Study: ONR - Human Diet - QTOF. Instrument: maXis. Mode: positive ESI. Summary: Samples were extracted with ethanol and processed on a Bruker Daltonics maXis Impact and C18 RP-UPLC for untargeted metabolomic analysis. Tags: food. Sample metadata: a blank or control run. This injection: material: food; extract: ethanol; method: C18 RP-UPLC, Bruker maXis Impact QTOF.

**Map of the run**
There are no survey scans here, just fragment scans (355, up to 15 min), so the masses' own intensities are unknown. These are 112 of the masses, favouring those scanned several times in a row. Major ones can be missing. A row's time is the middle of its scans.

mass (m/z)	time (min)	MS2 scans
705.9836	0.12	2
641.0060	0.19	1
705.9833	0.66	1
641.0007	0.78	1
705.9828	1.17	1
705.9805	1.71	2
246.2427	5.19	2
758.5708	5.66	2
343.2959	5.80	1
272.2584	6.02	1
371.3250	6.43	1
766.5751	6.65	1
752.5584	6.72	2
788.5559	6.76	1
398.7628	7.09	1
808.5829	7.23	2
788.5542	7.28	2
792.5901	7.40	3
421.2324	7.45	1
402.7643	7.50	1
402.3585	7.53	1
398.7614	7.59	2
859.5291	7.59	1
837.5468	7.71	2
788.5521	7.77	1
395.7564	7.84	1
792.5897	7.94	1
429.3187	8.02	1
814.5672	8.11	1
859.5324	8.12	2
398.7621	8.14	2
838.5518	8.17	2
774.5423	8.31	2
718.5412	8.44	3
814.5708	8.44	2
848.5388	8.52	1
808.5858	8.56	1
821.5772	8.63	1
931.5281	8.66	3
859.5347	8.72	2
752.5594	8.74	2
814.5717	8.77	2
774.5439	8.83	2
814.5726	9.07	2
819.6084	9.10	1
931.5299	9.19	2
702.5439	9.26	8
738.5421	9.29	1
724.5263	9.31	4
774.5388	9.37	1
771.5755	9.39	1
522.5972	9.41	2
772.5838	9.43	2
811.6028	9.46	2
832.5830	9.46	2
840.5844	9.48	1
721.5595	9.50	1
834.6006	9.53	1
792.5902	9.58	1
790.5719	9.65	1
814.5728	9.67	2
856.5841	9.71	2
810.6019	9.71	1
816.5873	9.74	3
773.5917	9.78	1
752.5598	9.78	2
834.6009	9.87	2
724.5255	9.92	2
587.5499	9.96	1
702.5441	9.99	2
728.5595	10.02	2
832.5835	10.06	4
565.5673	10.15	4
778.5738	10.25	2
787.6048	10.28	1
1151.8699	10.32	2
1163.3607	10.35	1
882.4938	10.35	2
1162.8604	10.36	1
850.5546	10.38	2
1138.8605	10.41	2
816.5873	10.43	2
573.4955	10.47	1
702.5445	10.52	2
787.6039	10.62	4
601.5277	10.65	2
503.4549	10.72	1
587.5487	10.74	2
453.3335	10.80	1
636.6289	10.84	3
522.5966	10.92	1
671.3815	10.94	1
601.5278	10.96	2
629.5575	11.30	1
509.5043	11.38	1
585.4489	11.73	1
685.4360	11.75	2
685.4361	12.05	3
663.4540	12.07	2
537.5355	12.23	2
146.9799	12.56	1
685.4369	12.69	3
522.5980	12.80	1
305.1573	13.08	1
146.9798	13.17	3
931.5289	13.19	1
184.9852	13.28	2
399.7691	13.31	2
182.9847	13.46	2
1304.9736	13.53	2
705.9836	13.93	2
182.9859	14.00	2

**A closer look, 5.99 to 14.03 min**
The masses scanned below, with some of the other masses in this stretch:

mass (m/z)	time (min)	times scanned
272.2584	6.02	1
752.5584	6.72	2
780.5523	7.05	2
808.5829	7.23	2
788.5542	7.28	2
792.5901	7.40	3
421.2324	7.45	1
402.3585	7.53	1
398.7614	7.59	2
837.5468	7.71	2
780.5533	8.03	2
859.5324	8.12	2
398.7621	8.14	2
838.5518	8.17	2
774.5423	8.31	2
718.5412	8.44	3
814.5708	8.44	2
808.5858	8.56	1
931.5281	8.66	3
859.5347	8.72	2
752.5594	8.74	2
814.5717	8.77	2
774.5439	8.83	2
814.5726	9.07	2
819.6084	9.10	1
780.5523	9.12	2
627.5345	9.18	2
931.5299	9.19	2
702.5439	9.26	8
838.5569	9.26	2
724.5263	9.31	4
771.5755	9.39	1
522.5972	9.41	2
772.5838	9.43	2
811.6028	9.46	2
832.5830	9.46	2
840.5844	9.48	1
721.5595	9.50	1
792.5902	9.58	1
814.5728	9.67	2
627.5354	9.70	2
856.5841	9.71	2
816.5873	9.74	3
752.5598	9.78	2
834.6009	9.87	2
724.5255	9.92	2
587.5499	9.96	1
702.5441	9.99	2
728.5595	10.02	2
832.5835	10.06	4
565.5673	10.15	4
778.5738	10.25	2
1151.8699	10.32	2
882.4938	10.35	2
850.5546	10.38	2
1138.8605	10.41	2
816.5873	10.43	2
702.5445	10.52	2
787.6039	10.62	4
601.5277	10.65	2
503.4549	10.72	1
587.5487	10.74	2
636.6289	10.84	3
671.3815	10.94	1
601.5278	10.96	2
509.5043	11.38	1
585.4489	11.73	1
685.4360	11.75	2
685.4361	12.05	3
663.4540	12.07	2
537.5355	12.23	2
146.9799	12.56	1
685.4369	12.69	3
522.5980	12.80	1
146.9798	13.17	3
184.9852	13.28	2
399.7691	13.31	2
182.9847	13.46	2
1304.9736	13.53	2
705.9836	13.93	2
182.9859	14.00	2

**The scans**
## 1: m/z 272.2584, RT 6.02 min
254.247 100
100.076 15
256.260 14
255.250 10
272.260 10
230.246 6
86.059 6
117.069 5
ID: Composition C16H34NO2+; not identified further. A better scan would help confirm this.
Peak formulas, by exact mass:
  272.260: precursor
  254.247: C16H32NO+
  100.076: C5H10NO+

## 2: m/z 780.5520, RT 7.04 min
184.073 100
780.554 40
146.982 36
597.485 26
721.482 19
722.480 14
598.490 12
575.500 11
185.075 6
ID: Tentative composition C42H80NNaO8P+.
Peak formulas, by exact mass:
  780.554: precursor
  575.500: C35H68NaO4+

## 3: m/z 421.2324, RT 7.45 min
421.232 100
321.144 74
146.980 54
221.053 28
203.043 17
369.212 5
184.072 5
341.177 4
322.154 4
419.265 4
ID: Composition C18H39NaO7P+; not identified further. A better scan would help confirm this.

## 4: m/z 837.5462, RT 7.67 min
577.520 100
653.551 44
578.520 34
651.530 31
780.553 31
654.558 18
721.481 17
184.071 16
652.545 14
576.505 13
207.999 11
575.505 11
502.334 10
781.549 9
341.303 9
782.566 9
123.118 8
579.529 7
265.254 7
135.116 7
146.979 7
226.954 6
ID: Unassigned.

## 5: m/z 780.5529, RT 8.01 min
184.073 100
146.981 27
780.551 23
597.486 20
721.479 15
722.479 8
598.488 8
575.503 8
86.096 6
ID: Tentative composition C42H80NNaO8P+.
Peak formulas, by exact mass:
  780.551: precursor
  721.479: C39H71NaO8P+
  86.096: C5H12N+

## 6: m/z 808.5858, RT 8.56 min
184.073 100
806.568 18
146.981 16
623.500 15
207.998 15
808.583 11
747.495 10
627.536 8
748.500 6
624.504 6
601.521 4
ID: Likely the lipid PC 38:5 (C46H82NO8P, [M+H]+). A better scan would help confirm this.
Peak formulas, by exact mass:
  808.583: precursor
  627.536: C41H71O4+
  623.500: C34H72O7P+
  601.521: C39H69O4+

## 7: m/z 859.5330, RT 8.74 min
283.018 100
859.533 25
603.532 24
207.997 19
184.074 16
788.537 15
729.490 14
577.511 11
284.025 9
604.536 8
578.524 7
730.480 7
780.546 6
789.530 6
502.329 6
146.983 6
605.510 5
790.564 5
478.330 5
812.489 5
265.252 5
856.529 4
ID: Composition C43H81NaO13P+; not identified further. A better scan would help confirm this.

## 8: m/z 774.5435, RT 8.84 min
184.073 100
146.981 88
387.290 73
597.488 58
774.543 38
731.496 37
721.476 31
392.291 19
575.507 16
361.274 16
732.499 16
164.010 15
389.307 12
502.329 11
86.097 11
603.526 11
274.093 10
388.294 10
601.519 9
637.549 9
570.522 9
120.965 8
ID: Tentative composition C45H77NO7P+.
Peak formulas, by exact mass:
  774.543: precursor
  601.519: C39H69O4+
  575.507: C40H65NO+•
  502.329: C26H49NO6P+
  392.291: C20H43NO4P+
  389.307: C25H41O3+
  387.290: C25H39O3+
  361.274: C23H37O3+
  86.097: C5H12N+

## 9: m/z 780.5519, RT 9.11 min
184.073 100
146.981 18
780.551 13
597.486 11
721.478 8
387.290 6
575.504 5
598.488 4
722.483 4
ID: Tentative composition C42H80NNaO8P+.
Peak formulas, by exact mass:
  780.551: precursor
  721.478: C39H71NaO8P+
  387.290: C25H39O3+

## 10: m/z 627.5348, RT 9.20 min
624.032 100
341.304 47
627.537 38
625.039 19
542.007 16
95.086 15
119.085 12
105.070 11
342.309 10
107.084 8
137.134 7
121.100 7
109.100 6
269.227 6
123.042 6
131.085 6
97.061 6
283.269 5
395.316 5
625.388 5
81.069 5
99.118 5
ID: Tentative composition C41H71O4+. The call may need more than this one scan. Much of the strong signal is not assigned to this ion.

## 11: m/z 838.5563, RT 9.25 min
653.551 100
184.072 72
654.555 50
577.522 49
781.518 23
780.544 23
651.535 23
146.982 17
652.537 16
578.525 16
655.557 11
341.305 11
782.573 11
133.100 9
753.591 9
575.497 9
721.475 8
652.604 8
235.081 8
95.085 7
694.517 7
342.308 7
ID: Likely formula C46H80NO10P ([M+H]+, ion C46H81NO10P+).

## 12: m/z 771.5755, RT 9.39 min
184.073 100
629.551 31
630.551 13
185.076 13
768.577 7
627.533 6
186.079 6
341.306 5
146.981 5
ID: Tentative composition C43H81NO8P+. What was isolated is the M+1 isotope of that ion.

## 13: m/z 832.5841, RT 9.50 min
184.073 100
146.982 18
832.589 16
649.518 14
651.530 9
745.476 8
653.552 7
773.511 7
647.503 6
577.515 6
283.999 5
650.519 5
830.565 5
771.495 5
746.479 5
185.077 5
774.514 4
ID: Tentative composition C46H84NNaO8P+. Class: Glycerophospholipids.
Peak formulas, by exact mass:
  832.589: precursor
  773.511: C43H75NaO8P+
  745.476: C41H71NaO8P+
  653.552: C43H73O4+
  577.515: C35H70NaO4+

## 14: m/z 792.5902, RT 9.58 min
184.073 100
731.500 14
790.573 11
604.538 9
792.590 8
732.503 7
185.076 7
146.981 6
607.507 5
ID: Likely formula C46H82NO7P ([M+H]+, ion C46H83NO7P+). Class: Glycerophospholipids.

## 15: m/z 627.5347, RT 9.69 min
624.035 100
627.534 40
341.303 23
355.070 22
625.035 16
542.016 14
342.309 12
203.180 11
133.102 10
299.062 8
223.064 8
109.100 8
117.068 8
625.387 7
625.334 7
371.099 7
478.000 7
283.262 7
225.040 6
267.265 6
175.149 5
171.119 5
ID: Tentative composition C41H71O4+. Much of the strong signal is not assigned to this ion.

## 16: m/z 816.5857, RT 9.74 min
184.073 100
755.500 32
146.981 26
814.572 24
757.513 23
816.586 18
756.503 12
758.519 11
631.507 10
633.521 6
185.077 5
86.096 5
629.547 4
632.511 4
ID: Tentative composition C46H84NNaO7P+. A better scan would help confirm this.
Peak formulas, by exact mass:
  816.586: precursor
  757.513: C43H75NaO7P+
  629.547: C39H74NaO4+
  86.096: C5H12N+

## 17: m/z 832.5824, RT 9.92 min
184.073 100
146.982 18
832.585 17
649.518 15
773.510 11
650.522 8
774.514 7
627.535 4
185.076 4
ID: Tentative composition C46H84NNaO8P+. Class: Glycerophospholipids.
Peak formulas, by exact mass:
  832.585: precursor
  773.510: C43H75NaO8P+

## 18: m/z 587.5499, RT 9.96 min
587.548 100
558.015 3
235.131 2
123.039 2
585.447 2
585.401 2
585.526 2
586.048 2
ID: Composition C36H72N2NaO2+; not identified further. Another ion of the same compound would help confirm this.

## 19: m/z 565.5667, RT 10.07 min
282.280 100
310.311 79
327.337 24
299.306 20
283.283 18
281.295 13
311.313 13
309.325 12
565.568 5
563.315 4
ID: [M+H]+ of C36H72N2O2; a weak lead is N-[2-(hexadecanoylamino)ethyl]octadecanamide, CCCCCCCCCCCCCCCCCC(=O)NCCNC(=O)CCCCCCCCCCCCCCC or something close to it.
Structure candidates for C36H72N2O2 [M+H]+, most likely first:
  N-[2-(hexadecanoylamino)ethyl]octadecanamide, CCCCCCCCCCCCCCCCCC(=O)NCCNC(=O)CCCCCCCCCCCCCCC 0.49
  other 0.51
Peak formulas, by exact mass:
  565.568: precursor
  327.337: C20H43N2O+
  310.311: C20H40NO+
  299.306: C18H39N2O+
  282.280: C18H36NO+
  281.295: C18H37N2+

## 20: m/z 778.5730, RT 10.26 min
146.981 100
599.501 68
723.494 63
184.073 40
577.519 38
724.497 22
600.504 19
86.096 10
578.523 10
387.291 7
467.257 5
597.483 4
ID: Tentative composition C45H81NO7P+. A better scan would help confirm this.

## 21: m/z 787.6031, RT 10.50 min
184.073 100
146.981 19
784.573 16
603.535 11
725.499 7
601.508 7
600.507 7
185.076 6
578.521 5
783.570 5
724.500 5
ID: Composition C44H85NO8P+; not identified further. What was isolated is the M+1 isotope of that ion.

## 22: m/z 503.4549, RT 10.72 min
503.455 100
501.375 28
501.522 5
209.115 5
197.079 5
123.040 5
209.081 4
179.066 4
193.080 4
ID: Composition C30H60N2NaO2+; not identified further. Another ion of the same compound would help confirm this.

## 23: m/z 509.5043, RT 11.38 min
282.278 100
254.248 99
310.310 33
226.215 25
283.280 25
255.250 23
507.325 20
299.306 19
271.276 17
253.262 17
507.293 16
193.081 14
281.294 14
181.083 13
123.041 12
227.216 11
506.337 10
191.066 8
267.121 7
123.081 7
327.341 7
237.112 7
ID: Tentative composition C32H65N2O2+. A better scan would help confirm this.
Peak formulas, by exact mass:
  310.310: C20H40NO+
  299.306: C18H39N2O+
  282.278: C18H36NO+
  281.294: C18H37N2+
  254.248: C16H32NO+
  123.081: C8H11O+

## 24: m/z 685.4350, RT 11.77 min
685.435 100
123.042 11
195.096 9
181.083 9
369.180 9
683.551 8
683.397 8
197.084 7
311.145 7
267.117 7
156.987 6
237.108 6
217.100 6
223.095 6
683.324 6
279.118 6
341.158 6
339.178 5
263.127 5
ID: Tentative composition C42H63NaO4P+. Another ion of the same compound would help confirm this.

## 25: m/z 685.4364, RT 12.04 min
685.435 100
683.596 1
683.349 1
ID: Composition C42H63NaO4P+; not identified further. Another ion of the same compound would help confirm this.

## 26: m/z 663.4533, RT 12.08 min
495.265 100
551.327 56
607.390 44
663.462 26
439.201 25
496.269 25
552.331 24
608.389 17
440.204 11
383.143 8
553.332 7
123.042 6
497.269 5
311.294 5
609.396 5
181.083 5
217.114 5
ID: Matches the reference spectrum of Tris(2,4-di-tert-butylphenyl)phosphate. Formula C42H63O4P, ion [M+H]+, structure CC(C)(C)c1ccc(OP(=O)(Oc2ccc(C(C)(C)C)cc2C(C)(C)C)Oc2ccc(C(C)(C)C)cc2C(C)(C)C)c(C(C)(C)C)c1.
Peak formulas, by exact mass:
  607.390: C38H56O4P+
  551.327: C34H48O4P+
  495.265: C30H40O4P+

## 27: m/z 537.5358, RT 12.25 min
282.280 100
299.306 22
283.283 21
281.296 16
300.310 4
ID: [M+H]+ of C34H68N2O2; a weak lead is N-[2-(hexadecanoylamino)ethyl]hexadecanamide, CCCCCCCCCCCCCCCC(=O)NCCNC(=O)CCCCCCCCCCCCCCC or something close to it.
Peak formulas, by exact mass:
  299.306: C18H39N2O+
  282.280: C18H36NO+
  281.296: C18H37N2+

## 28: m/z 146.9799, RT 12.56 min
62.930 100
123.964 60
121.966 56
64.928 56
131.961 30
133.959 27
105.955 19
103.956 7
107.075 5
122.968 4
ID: Likely inorganic or metal-containing ion.

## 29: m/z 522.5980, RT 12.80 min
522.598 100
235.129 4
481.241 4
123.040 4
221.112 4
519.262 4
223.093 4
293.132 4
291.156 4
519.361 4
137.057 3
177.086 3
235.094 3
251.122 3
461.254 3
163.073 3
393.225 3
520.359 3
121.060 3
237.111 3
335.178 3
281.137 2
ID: Tentative composition C36H76N+.

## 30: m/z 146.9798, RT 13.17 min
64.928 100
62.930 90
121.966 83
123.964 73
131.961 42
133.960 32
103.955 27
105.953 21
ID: Likely inorganic or metal-containing ion.

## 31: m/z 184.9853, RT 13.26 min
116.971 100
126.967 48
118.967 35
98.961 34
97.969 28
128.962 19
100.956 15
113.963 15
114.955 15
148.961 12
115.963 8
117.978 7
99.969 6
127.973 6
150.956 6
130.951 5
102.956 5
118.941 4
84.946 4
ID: Likely inorganic or metal-containing ion.

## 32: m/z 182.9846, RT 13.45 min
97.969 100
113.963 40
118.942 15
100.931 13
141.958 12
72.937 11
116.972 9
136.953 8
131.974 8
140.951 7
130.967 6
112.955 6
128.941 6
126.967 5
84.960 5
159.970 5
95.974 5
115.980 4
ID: Likely inorganic or metal-containing ion.

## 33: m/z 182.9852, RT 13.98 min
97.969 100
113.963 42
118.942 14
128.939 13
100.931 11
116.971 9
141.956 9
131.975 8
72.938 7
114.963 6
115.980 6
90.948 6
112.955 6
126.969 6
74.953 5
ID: Likely inorganic or metal-containing ion.

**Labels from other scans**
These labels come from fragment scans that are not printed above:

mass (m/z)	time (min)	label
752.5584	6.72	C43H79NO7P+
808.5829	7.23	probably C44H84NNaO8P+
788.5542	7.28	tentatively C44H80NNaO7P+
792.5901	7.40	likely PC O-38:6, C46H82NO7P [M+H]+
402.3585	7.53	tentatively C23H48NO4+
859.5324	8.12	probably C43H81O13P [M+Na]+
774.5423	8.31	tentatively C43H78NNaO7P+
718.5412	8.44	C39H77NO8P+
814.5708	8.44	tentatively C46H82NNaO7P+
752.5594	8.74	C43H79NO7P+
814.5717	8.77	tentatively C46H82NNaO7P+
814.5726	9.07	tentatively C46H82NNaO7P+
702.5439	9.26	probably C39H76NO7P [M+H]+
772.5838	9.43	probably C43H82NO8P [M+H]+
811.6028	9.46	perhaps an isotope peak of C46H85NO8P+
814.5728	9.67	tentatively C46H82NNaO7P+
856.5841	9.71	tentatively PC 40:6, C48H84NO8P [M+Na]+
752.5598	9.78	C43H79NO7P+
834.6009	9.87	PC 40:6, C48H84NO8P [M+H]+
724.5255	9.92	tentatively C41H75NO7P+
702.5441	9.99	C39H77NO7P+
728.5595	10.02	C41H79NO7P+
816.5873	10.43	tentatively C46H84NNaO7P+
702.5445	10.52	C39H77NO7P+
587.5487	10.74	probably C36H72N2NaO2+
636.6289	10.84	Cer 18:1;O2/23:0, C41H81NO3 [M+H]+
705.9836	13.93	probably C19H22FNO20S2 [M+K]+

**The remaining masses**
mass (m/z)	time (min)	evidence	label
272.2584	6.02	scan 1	probably C16H34NO2+
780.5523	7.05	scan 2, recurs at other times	tentatively C42H80NNaO8P+ (perhaps background, or a peak's tail)
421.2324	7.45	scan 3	probably C18H39NaO7P+
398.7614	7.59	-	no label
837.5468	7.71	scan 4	no label
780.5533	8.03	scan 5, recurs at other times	tentatively C42H80NNaO8P+ (perhaps background, or a peak's tail)
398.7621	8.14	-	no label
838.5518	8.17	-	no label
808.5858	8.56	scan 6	likely PC 38:5, C46H82NO8P [M+H]+
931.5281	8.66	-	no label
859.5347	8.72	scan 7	probably C43H81NaO13P+
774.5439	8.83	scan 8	tentatively C45H77NO7P+
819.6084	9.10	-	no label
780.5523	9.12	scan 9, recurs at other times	tentatively C42H80NNaO8P+ (perhaps background, or a peak's tail)
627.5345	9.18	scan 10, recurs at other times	tentatively C41H71O4+ (the spectrum may be mixed) (perhaps background, or a peak's tail)
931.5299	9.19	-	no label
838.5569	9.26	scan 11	probably C46H80NO10P [M+H]+
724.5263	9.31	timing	probably [M+Na]+ of the molecule that gives 702.5439 (C39H76NO7P)
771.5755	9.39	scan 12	perhaps an isotope peak of C43H81NO8P+
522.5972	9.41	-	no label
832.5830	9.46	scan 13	tentatively C46H84NNaO8P+
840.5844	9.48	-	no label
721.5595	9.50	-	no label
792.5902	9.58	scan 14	probably C46H82NO7P [M+H]+
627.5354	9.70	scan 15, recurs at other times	tentatively C41H71O4+ (the spectrum may be mixed) (perhaps background, or a peak's tail)
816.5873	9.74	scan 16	tentatively C46H84NNaO7P+
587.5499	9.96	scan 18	probably C36H72N2NaO2+
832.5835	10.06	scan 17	tentatively C46H84NNaO8P+
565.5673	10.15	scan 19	tentatively N-[2-(hexadecanoylamino)ethyl]octadecanamide or an isomer, C36H72N2O2 [M+H]+, usually a lab contaminant
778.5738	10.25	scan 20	tentatively C45H81NO7P+
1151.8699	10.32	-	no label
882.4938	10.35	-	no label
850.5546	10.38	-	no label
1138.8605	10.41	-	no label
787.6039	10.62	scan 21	perhaps an isotope peak of C44H85NO8P+
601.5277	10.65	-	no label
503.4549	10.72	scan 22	probably C30H60N2NaO2+
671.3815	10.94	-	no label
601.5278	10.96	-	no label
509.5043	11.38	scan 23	tentatively C32H65N2O2+
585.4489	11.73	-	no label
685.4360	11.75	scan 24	tentatively C42H63NaO4P+
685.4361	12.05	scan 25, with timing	probably [M+Na]+ of the molecule that gives 663.4540 (putatively Tris(2,4-di-tert-butylphenyl)phosphate), usually a lab contaminant
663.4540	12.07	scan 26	putatively Tris(2,4-di-tert-butylphenyl)phosphate, C42H63O4P [M+H]+, usually a lab contaminant
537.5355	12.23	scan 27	tentatively N-[2-(hexadecanoylamino)ethyl]hexadecanamide or an isomer, C34H68N2O2 [M+H]+, usually a lab contaminant
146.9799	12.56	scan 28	probably an inorganic or metal-containing ion
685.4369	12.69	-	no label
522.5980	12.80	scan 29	tentatively C36H76N+
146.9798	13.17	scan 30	probably an inorganic or metal-containing ion
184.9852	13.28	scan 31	probably an inorganic or metal-containing ion
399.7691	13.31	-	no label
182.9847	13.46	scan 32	probably an inorganic or metal-containing ion
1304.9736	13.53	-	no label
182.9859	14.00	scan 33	probably an inorganic or metal-containing ion

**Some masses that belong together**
- At 9.26 min, 2 masses probably come from one molecule, C39H76NO7P: 702.5439 [M+H]+ and 724.5263 [M+Na]+.
- At 12.07 min, 2 masses probably come from one molecule, putatively Tris(2,4-di-tert-butylphenyl)phosphate (C42H63O4P), usually a lab contaminant: 663.4540 [M+H]+ and 685.4361 [M+Na]+.